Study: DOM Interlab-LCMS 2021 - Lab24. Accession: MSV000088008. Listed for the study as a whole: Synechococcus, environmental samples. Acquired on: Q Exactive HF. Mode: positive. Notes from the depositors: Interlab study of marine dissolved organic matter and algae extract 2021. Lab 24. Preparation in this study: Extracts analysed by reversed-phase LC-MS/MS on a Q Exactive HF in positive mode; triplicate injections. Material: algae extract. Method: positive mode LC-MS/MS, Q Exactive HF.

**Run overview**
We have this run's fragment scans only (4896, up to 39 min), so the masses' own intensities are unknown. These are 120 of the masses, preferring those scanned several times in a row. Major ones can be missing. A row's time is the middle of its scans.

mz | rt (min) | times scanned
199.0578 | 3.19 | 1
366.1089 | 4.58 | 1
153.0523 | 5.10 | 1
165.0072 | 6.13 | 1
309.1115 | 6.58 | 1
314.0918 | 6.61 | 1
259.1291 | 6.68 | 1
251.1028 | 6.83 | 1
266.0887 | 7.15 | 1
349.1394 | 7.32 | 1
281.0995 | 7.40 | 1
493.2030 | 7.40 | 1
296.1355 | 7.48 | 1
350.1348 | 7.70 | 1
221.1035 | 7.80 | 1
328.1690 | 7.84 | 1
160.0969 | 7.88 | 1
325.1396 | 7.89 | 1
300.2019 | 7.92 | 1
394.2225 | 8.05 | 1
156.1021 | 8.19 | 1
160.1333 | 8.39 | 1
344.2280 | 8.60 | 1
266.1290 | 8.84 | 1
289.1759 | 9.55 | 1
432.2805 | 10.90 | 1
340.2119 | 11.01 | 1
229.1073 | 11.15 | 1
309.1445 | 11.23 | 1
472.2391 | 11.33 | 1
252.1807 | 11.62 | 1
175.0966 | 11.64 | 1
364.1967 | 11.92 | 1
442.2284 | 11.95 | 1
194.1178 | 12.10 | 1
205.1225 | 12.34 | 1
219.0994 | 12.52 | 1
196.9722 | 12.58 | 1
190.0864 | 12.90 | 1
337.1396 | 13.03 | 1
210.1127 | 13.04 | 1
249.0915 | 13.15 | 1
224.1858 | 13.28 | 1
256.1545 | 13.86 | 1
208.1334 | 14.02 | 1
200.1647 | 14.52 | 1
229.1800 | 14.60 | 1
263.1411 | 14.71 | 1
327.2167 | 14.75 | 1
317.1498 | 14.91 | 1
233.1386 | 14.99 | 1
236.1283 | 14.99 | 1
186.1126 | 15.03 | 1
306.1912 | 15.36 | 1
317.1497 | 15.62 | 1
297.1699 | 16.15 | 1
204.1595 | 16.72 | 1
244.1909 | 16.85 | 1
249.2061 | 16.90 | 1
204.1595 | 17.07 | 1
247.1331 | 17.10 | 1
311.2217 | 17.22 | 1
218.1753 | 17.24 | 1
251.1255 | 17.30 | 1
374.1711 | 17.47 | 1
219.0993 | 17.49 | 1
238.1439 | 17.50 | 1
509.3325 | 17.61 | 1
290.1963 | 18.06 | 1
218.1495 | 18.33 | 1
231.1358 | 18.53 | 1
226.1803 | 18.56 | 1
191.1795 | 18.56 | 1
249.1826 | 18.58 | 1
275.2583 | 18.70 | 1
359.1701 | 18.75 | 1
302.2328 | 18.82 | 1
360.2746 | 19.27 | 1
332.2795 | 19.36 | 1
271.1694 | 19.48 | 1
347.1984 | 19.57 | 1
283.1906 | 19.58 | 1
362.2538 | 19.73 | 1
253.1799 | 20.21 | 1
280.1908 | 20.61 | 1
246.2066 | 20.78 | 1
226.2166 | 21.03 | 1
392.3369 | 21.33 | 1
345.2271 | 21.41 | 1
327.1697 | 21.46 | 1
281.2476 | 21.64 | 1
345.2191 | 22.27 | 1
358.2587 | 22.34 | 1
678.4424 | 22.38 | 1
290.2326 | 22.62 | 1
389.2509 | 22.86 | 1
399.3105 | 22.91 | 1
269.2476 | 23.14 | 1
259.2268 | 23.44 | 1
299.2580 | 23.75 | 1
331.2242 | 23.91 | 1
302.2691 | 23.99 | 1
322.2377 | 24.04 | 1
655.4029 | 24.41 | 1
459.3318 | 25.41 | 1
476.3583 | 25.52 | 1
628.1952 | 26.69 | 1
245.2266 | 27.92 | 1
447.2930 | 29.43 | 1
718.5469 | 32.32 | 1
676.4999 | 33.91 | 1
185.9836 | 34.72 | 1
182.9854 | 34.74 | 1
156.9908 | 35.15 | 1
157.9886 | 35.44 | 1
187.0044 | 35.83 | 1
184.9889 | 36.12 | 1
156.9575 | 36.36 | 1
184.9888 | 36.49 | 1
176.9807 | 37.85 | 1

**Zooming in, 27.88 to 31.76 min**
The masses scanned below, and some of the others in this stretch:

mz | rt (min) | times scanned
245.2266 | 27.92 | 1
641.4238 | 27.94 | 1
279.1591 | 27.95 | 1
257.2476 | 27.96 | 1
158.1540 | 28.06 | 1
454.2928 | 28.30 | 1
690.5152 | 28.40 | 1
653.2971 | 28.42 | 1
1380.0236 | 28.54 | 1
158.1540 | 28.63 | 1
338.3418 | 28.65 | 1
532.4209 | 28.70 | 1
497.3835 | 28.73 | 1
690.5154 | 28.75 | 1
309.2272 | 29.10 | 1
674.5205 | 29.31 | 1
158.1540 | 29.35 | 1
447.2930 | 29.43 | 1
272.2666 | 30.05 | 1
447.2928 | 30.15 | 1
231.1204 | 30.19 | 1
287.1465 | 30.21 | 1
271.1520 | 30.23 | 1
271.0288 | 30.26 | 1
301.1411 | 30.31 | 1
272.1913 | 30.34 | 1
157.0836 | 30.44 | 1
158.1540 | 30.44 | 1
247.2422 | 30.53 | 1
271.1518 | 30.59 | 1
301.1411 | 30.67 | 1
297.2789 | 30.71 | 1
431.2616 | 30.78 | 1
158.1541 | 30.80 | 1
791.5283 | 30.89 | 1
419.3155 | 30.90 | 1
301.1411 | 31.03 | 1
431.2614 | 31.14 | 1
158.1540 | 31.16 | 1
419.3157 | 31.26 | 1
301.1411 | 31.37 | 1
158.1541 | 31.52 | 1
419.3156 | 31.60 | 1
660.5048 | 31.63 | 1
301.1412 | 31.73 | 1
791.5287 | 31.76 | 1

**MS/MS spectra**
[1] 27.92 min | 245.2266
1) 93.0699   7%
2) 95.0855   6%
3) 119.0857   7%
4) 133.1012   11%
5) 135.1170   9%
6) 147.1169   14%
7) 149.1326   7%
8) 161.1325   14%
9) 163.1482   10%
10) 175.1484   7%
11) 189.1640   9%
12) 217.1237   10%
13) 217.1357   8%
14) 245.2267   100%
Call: Composition C18H29+; not identified further. (p = 1.00).
Ranked candidates for C18H30O [M+H-H2O]+: octadeca-7,9,12,15-tetraen-6-ol, CCC=CCC=CCC=CC=CC(O)CCCCC 0.38 | octadeca-3,6,10,12-tetraen-9-ol, CCC=CCC=CCC(O)C=CC=CCCCCC 0.06 | octadeca-4,6,9,12-tetraen-3-ol, CCCCCC=CCC=CCC=CC=CC(O)CC 0.04 | none of these 0.52
Peak assignments: 245.2267 C18H29+ precursor | 189.1640 C14H21+ (loss of C4H8) | 175.1484 C13H19+ (loss of C5H10) | 163.1482 C12H19+ (loss of C6H10) | 161.1325 C12H17+ (loss of C6H12) | 149.1326 C11H17+ (loss of C7H12) | 147.1169 C11H15+ (loss of C7H14) | 135.1170 C10H15+ | 133.1012 C10H13+ | 119.0857 C9H11+ | 95.0855 C7H11+ | 93.0699 C7H9+

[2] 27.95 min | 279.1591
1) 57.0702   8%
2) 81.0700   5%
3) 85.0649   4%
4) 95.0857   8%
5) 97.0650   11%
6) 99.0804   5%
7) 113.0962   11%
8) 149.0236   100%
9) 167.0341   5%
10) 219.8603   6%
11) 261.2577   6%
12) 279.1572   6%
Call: C16H23O4+; most likely C16H22O4 as [M+H]+. No structure assigned. (p = 0.99). Class: Benzene and substituted derivatives.
Peak assignments: 279.1572 C16H23O4+ precursor | 167.0341 C8H7O4+ | 149.0236 C8H5O3+ | 113.0962 C7H13O+ | 99.0804 C6H11O+ | 97.0650 C6H9O+ | 95.0857 C7H11+ | 85.0649 C5H9O+ | 81.0700 C6H9+ | 57.0702 C4H9+

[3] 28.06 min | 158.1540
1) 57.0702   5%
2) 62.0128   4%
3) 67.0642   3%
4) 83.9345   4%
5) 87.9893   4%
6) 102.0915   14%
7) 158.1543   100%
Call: C9H20NO+; most likely C9H19NO as [M+H]+. No structure assigned. (p = 0.95).
Ranked candidates for C9H19NO [M+H]+: N,N-dibutylformamide, CCCCN(C=O)CCCC 0.27 | N-tert-butyl-2,2-dimethylpropanamide, CC(C)(C)NC(=O)C(C)(C)C 0.04 | none of these 0.69
Peak assignments: 158.1543 C9H20NO+ precursor | 102.0915 C5H12NO+ (loss of C4H8) | 57.0702 C4H9+

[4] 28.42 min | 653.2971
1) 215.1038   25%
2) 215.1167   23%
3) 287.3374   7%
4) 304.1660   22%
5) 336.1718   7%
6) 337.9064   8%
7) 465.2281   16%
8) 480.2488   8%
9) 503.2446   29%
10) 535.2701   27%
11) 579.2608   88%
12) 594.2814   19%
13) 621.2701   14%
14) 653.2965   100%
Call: C37H41N4O7+; most likely C37H40N4O7 as [M+H]+. No structure assigned. (p = 0.91). Class: Tetrapyrroles and derivatives.
Ranked candidates for C37H40N4O7 [M+H]+: C=Cc1c(C)c2cc3nc(c4c5nc(cc6[nH]c(cc1[nH]2)c(C)c6CC)C(C)=C5C(=O)OC4(OC)C(=O)OC)C(CCC(=O)OC)C3C 0.29 | C=Cc1c2[nH]c(c1C)C=C1N=C(C(=C(O)C(=O)OC)C3=NC(=CC4=NC(=C2)C(C)=C4CC)C(C)=C3C(=O)OC)C(CCC(=O)OC)C1C 0.24 | CCC1=C(C=O)c2cc3[nH]c(cc4nc(c5c6[nH]c(cc1n2)c(C)c6C(=O)C5(OC)C(=O)OC)C(CCC(=O)OC)C4C)c(C)c3CC (in silico) 0.03 | none of these 0.44
Peak assignments: 653.2965 C37H41N4O7+ precursor | 621.2701 C36H37N4O6+ (loss of CH4O) | 579.2608 C34H35N4O5+ (loss of C3H6O2) | 480.2488 C27H34N3O5+ | 336.1718 C20H22N3O2+ | 304.1660 C16H22N3O3+ | 215.1038 C9H15N2O4+

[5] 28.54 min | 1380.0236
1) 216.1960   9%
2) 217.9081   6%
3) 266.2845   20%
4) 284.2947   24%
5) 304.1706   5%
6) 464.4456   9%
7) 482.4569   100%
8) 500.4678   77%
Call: A weak lead: HexCer 31:1;O4, C37H71NO10, [2M+H]+. Another ion of the same compound would help confirm this. (p = 0.67).
Peak assignments: 500.4678 C30H62NO4+ | 482.4569 C30H60NO3+ | 464.4456 C30H58NO2+ | 304.1706 C21H22NO+ | 284.2947 C18H38NO+ | 266.2845 C18H36N+ | 216.1960 C12H26NO2+

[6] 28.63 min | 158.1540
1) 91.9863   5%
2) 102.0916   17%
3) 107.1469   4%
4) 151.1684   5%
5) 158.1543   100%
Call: C9H20NO+; most likely C9H19NO as [M+H]+. No structure assigned. (p = 0.92).
Peak assignments: 158.1543 C9H20NO+ precursor | 102.0916 C5H12NO+ (loss of C4H8)

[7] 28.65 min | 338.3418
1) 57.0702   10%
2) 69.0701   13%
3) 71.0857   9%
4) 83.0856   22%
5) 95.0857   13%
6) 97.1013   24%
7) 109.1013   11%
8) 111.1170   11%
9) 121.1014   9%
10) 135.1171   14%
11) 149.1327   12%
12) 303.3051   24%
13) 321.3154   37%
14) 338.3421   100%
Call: [M+H]+ of FA 22:1 amide, C22H43NO; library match, given at the level the spectrum supports. The chain is known only by its carbons and double bonds. (fatty acid amide).
Peak assignments: 338.3421 C22H44NO+ precursor | 321.3154 C22H41O+ (loss of NH3) | 303.3051 C22H39+ (loss of H2O + NH3) | 149.1327 C11H17+ | 135.1171 C10H15+ | 111.1170 C8H15+ | 109.1013 C8H13+ | 97.1013 C7H13+ | 95.0857 C7H11+ | 83.0856 C6H11+ | 71.0857 C5H11+ | 69.0701 C5H9+ | 57.0702 C4H9+

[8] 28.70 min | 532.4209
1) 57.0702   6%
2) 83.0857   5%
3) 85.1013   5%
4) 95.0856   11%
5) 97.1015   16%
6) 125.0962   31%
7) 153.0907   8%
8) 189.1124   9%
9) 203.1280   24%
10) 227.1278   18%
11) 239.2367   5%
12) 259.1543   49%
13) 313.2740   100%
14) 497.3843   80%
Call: C29H58NO7+; most likely C29H54O7 as [M+NH4]+. No structure assigned. (p = 1.00). Class: Glycerolipids.
Ranked candidates for C29H54O7 [M+NH4]+: CCCCCCCCCCCCCCCC(=O)OCC(CO)OC(=O)CCCCCCCC(=O)OC (in silico) 0.05 | CCCCCCCCCCCCCCCC(=O)OC(CO)COC(=O)CCCCCCCC(=O)OC (in silico) 0.05 | none of these 0.90
Peak assignments: 497.3843 C29H53O6+ (loss of H2O + NH3) | 313.2740 C19H37O3+ | 259.1543 C13H23O5+ | 239.2367 C16H31O+ | 227.1278 C12H19O4+ | 203.1280 C10H19O4+ | 189.1124 C9H17O4+ | 153.0907 C9H13O2+ | 125.0962 C8H13O+ | 97.1015 C7H13+ | 95.0856 C7H11+ | 85.1013 C6H13+ | 83.0857 C6H11+ | 57.0702 C4H9+

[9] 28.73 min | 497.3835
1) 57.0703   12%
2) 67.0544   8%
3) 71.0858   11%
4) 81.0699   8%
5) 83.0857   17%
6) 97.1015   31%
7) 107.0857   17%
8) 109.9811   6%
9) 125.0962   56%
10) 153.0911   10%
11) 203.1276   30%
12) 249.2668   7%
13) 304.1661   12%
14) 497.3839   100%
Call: Comes out with scan 8, and the two masses fit one molecule, C29H54O7, as [M+NH4]+ there and [M+H-H2O]+ here. That would make the ion C29H53O6+.
Peak assignments: 497.3839 C29H53O6+ precursor | 203.1276 C10H19O4+ | 153.0911 C9H13O2+ | 125.0962 C8H13O+ | 107.0857 C8H11+ | 97.1015 C7H13+ | 83.0857 C6H11+ | 81.0699 C6H9+ | 71.0858 C5H11+ | 67.0544 C5H7+ | 57.0703 C4H9+

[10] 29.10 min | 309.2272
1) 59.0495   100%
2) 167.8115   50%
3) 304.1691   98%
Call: Best ion formula, uncertain: C15H33O6+.

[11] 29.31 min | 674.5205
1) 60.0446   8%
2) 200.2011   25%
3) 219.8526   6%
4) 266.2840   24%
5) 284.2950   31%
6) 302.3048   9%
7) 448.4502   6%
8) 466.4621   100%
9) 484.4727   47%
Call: C37H72NO9+; most likely C37H71NO9 as [M+H]+. No structure assigned. (p = 0.95). Class: Sphingolipids.
Peak assignments: 484.4727 C30H62NO3+ | 466.4621 C30H60NO2+ | 302.3048 C18H40NO2+ | 284.2950 C18H38NO+ | 266.2840 C18H36N+ | 200.2011 C12H26NO+ | 60.0446 C2H6NO+

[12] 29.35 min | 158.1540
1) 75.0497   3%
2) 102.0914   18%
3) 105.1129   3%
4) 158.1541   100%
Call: C9H20NO+; most likely C9H19NO as [M+H]+. No structure assigned. (p = 0.93).
Peak assignments: 158.1541 C9H20NO+ precursor | 102.0914 C5H12NO+ (loss of C4H8)

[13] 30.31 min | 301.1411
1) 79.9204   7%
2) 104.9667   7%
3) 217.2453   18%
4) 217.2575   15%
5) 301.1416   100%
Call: Composition C16H22NaO4+; not identified further. Another ion of the same compound would help confirm this.

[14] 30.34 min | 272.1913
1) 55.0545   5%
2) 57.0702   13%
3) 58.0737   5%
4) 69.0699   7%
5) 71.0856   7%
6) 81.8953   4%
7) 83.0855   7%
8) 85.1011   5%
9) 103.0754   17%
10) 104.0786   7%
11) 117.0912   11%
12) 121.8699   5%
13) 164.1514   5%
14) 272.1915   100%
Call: Small ions: 71.0856 C5H11+, 69.0699 C5H9+, 57.0702 C4H9+, 55.0545 C4H7+. No formula scored well. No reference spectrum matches.

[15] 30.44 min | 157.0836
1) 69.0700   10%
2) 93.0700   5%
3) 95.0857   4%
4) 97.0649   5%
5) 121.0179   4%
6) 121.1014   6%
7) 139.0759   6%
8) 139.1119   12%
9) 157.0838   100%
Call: Best ion formula, uncertain: C6H14NaO3+. A better scan would help confirm this.

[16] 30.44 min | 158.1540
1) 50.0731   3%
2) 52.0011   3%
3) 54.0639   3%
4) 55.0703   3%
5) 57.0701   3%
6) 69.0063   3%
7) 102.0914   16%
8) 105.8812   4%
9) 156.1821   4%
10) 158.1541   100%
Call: C9H20NO+; most likely C9H19NO as [M+H]+. No structure assigned.

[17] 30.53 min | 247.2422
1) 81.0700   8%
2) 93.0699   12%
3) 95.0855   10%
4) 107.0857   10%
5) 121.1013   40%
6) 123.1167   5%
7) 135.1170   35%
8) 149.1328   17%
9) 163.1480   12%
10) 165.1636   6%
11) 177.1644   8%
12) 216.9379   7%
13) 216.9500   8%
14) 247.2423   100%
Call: Composition C18H31+; not identified further. (p = 1.00).
Peak assignments: 247.2423 C18H31+ precursor | 177.1644 C13H21+ (loss of C5H10) | 165.1636 C12H21+ (loss of C6H10) | 163.1480 C12H19+ (loss of C6H12) | 149.1328 C11H17+ (loss of C7H14) | 135.1170 C10H15+ | 123.1167 C9H15+ | 107.0857 C8H11+ | 95.0855 C7H11+ | 93.0699 C7H9+ | 81.0700 C6H9+

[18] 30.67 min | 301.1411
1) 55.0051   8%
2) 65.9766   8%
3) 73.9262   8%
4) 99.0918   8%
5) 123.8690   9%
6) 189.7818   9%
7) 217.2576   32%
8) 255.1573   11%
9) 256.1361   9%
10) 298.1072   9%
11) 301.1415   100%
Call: Composition C16H22NaO4+; not identified further. Another ion of the same compound would help confirm this.

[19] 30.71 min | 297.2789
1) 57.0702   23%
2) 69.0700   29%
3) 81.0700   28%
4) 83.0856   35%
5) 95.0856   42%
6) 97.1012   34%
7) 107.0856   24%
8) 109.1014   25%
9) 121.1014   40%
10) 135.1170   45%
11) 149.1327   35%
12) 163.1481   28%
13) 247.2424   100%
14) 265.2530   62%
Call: C19H37O2+; most likely C19H36O2 as [M+H]+. No structure assigned. (p = 0.84). Class: Fatty Acyls.
Peak assignments: 265.2530 C18H33O+ (loss of CH4O) | 247.2424 C18H31+ | 163.1481 C12H19+ | 149.1327 C11H17+ | 135.1170 C10H15+ | 109.1014 C8H13+ | 107.0856 C8H11+ | 97.1012 C7H13+ | 95.0856 C7H11+ | 83.0856 C6H11+ | 81.0700 C6H9+ | 69.0700 C5H9+ | 57.0702 C4H9+

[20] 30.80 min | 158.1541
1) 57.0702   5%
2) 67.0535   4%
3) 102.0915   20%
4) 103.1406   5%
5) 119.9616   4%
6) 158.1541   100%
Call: C9H20NO+; most likely C9H19NO as [M+H]+. No structure assigned. (p = 0.93).
Ranked candidates for C9H19NO [M+H]+: N,N-dibutylformamide, CCCCN(C=O)CCCC 0.10 | none of these 0.90
Peak assignments: 158.1541 C9H20NO+ precursor | 102.0915 C5H12NO+ (loss of C4H8) | 67.0535 C5H7+ | 57.0702 C4H9+

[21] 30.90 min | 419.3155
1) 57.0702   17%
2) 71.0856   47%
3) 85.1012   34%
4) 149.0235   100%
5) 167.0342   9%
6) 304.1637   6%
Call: Tentative formulas, best first: C26H43O4+ 0.89. If C26H43O4+: fragments: 167.0342 C8H7O4+, 149.0235 C8H5O3+, 85.1012 C6H13+, 71.0856 C5H11+, 57.0702 C4H9+. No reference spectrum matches. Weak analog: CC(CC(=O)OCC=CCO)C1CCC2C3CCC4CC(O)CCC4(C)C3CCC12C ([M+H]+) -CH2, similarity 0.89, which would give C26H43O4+.

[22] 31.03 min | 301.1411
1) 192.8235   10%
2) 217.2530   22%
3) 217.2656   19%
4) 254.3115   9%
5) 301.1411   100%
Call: Composition C16H22NaO4+; not identified further. Another ion of the same compound would help confirm this.

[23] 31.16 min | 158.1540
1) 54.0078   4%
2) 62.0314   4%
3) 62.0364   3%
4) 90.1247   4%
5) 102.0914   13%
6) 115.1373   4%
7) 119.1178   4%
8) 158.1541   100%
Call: C9H20NO+; most likely C9H19NO as [M+H]+. No structure assigned.

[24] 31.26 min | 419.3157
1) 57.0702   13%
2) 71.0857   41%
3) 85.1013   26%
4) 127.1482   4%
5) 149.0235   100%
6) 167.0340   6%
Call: Tentative formulas, best first: C26H43O4+ 0.80. The first would be C26H42O4 as [M+H]+. If C26H43O4+: fragments: 167.0340 C8H7O4+, 149.0235 C8H5O3+, 127.1482 C9H19+, 85.1013 C6H13+, 71.0857 C5H11+, 57.0702 C4H9+. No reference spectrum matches. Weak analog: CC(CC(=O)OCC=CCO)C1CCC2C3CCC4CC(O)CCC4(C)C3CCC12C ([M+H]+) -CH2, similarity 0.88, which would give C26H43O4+.

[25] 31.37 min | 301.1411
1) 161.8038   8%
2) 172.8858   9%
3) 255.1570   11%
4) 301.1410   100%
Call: Composition C16H22NaO4+; not identified further. Another ion of the same compound would help confirm this.

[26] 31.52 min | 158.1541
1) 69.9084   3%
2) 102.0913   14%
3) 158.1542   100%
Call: C9H20NO+; most likely C9H19NO as [M+H]+. No structure assigned. A better scan would help confirm this. (p = 0.87).
Peak assignments: 158.1542 C9H20NO+ precursor | 102.0913 C5H12NO+ (loss of C4H8)

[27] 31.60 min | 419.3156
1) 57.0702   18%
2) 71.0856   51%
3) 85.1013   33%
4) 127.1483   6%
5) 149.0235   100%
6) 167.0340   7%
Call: Formula only (level 4): ion C26H43O4+; adduct uncertain.
Peak assignments: 167.0340 C8H7O4+ | 149.0235 C8H5O3+ | 127.1483 C9H19+ | 85.1013 C6H13+ | 71.0856 C5H11+ | 57.0702 C4H9+

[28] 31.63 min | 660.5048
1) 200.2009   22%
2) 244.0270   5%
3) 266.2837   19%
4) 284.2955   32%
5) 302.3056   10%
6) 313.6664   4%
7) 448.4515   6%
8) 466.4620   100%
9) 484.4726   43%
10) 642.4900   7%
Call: C36H70NO9+; most likely C36H69NO9 as [M+H]+. No structure assigned. (p = 0.98). Class: Sphingolipids.
Ranked candidates for C36H69NO9 [M+H]+: CCCCCCCCCCCCCCCC(O)C(COC1OC(C(=O)O)C(O)C(O)C1O)NC(=O)CCCCCCCCCCC (in silico) 0.20 | none of these 0.80
Peak assignments: 484.4726 C30H62NO3+ | 466.4620 C30H60NO2+ | 448.4515 C30H58NO+ | 302.3056 C18H40NO2+ | 284.2955 C18H38NO+ | 266.2837 C18H36N+ | 200.2009 C12H26NO+

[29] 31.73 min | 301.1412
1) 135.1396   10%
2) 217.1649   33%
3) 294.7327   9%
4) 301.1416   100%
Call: Composition C16H22NaO4+; not identified further. Another ion of the same compound would help confirm this.

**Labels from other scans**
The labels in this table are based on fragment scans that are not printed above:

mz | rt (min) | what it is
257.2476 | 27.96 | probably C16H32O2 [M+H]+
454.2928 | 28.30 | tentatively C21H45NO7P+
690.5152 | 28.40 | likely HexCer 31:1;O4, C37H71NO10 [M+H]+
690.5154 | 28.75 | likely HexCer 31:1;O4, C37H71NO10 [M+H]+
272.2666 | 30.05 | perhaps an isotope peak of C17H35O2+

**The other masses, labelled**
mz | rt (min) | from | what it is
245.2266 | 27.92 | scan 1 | C18H29+
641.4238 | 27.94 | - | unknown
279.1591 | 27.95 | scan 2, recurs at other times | probably C16H22O4 [M+H]+ (perhaps background, or a peak's tail)
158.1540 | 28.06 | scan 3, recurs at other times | probably C9H19NO [M+H]+ (perhaps background, or a peak's tail)
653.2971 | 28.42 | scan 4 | probably C37H40N4O7 [M+H]+
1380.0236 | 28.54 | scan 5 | tentatively HexCer 31:1;O4, C37H71NO10 [2M+H]+
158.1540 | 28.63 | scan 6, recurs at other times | probably C9H19NO [M+H]+ (perhaps background, or a peak's tail)
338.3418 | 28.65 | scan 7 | putatively FA 22:1 amide, C22H43NO [M+H]+, usually a lab contaminant
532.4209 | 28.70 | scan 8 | probably C29H54O7 [M+NH4]+
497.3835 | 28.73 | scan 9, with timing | probably [M+H-H2O]+ of the molecule that gives 532.4209 (C29H54O7)
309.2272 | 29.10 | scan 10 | tentatively C15H33O6+
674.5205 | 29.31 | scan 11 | probably C37H71NO9 [M+H]+
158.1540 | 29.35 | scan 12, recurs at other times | probably C9H19NO [M+H]+ (perhaps background, or a peak's tail)
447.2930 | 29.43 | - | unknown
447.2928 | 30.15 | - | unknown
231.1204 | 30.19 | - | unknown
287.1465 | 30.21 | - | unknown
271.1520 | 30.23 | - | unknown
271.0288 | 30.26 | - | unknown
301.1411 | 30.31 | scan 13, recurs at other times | probably C16H22NaO4+ (perhaps background, or a peak's tail)
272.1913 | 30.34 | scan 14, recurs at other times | unknown (perhaps background, or a peak's tail)
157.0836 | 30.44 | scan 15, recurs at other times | tentatively C6H14NaO3+ (perhaps background, or a peak's tail)
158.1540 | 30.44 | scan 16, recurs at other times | probably C9H19NO [M+H]+ (perhaps background, or a peak's tail)
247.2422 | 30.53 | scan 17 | C18H31+
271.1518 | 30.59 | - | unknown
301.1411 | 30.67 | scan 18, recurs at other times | probably C16H22NaO4+ (perhaps background, or a peak's tail)
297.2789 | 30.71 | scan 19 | probably C19H36O2 [M+H]+
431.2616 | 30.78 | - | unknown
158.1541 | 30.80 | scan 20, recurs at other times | probably C9H19NO [M+H]+ (perhaps background, or a peak's tail)
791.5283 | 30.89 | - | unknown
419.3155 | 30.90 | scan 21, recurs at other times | unknown (perhaps background, or a peak's tail)
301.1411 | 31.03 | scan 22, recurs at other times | probably C16H22NaO4+ (perhaps background, or a peak's tail)
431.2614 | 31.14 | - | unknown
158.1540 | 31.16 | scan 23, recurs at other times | probably C9H19NO [M+H]+ (perhaps background, or a peak's tail)
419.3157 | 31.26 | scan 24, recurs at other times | unknown (perhaps background, or a peak's tail)
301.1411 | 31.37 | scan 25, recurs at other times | probably C16H22NaO4+ (perhaps background, or a peak's tail)
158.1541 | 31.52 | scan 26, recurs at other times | probably C9H19NO [M+H]+ (perhaps background, or a peak's tail)
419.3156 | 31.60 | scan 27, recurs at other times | C26H43O4+ (perhaps background, or a peak's tail)
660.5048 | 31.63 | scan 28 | probably C36H69NO9 [M+H]+
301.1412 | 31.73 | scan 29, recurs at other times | probably C16H22NaO4+ (perhaps background, or a peak's tail)
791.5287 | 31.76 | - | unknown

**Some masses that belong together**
- At 28.70 min, 2 masses probably come from one molecule, C29H54O7: 532.4209 [M+NH4]+ and 497.3835 [M+H-H2O]+.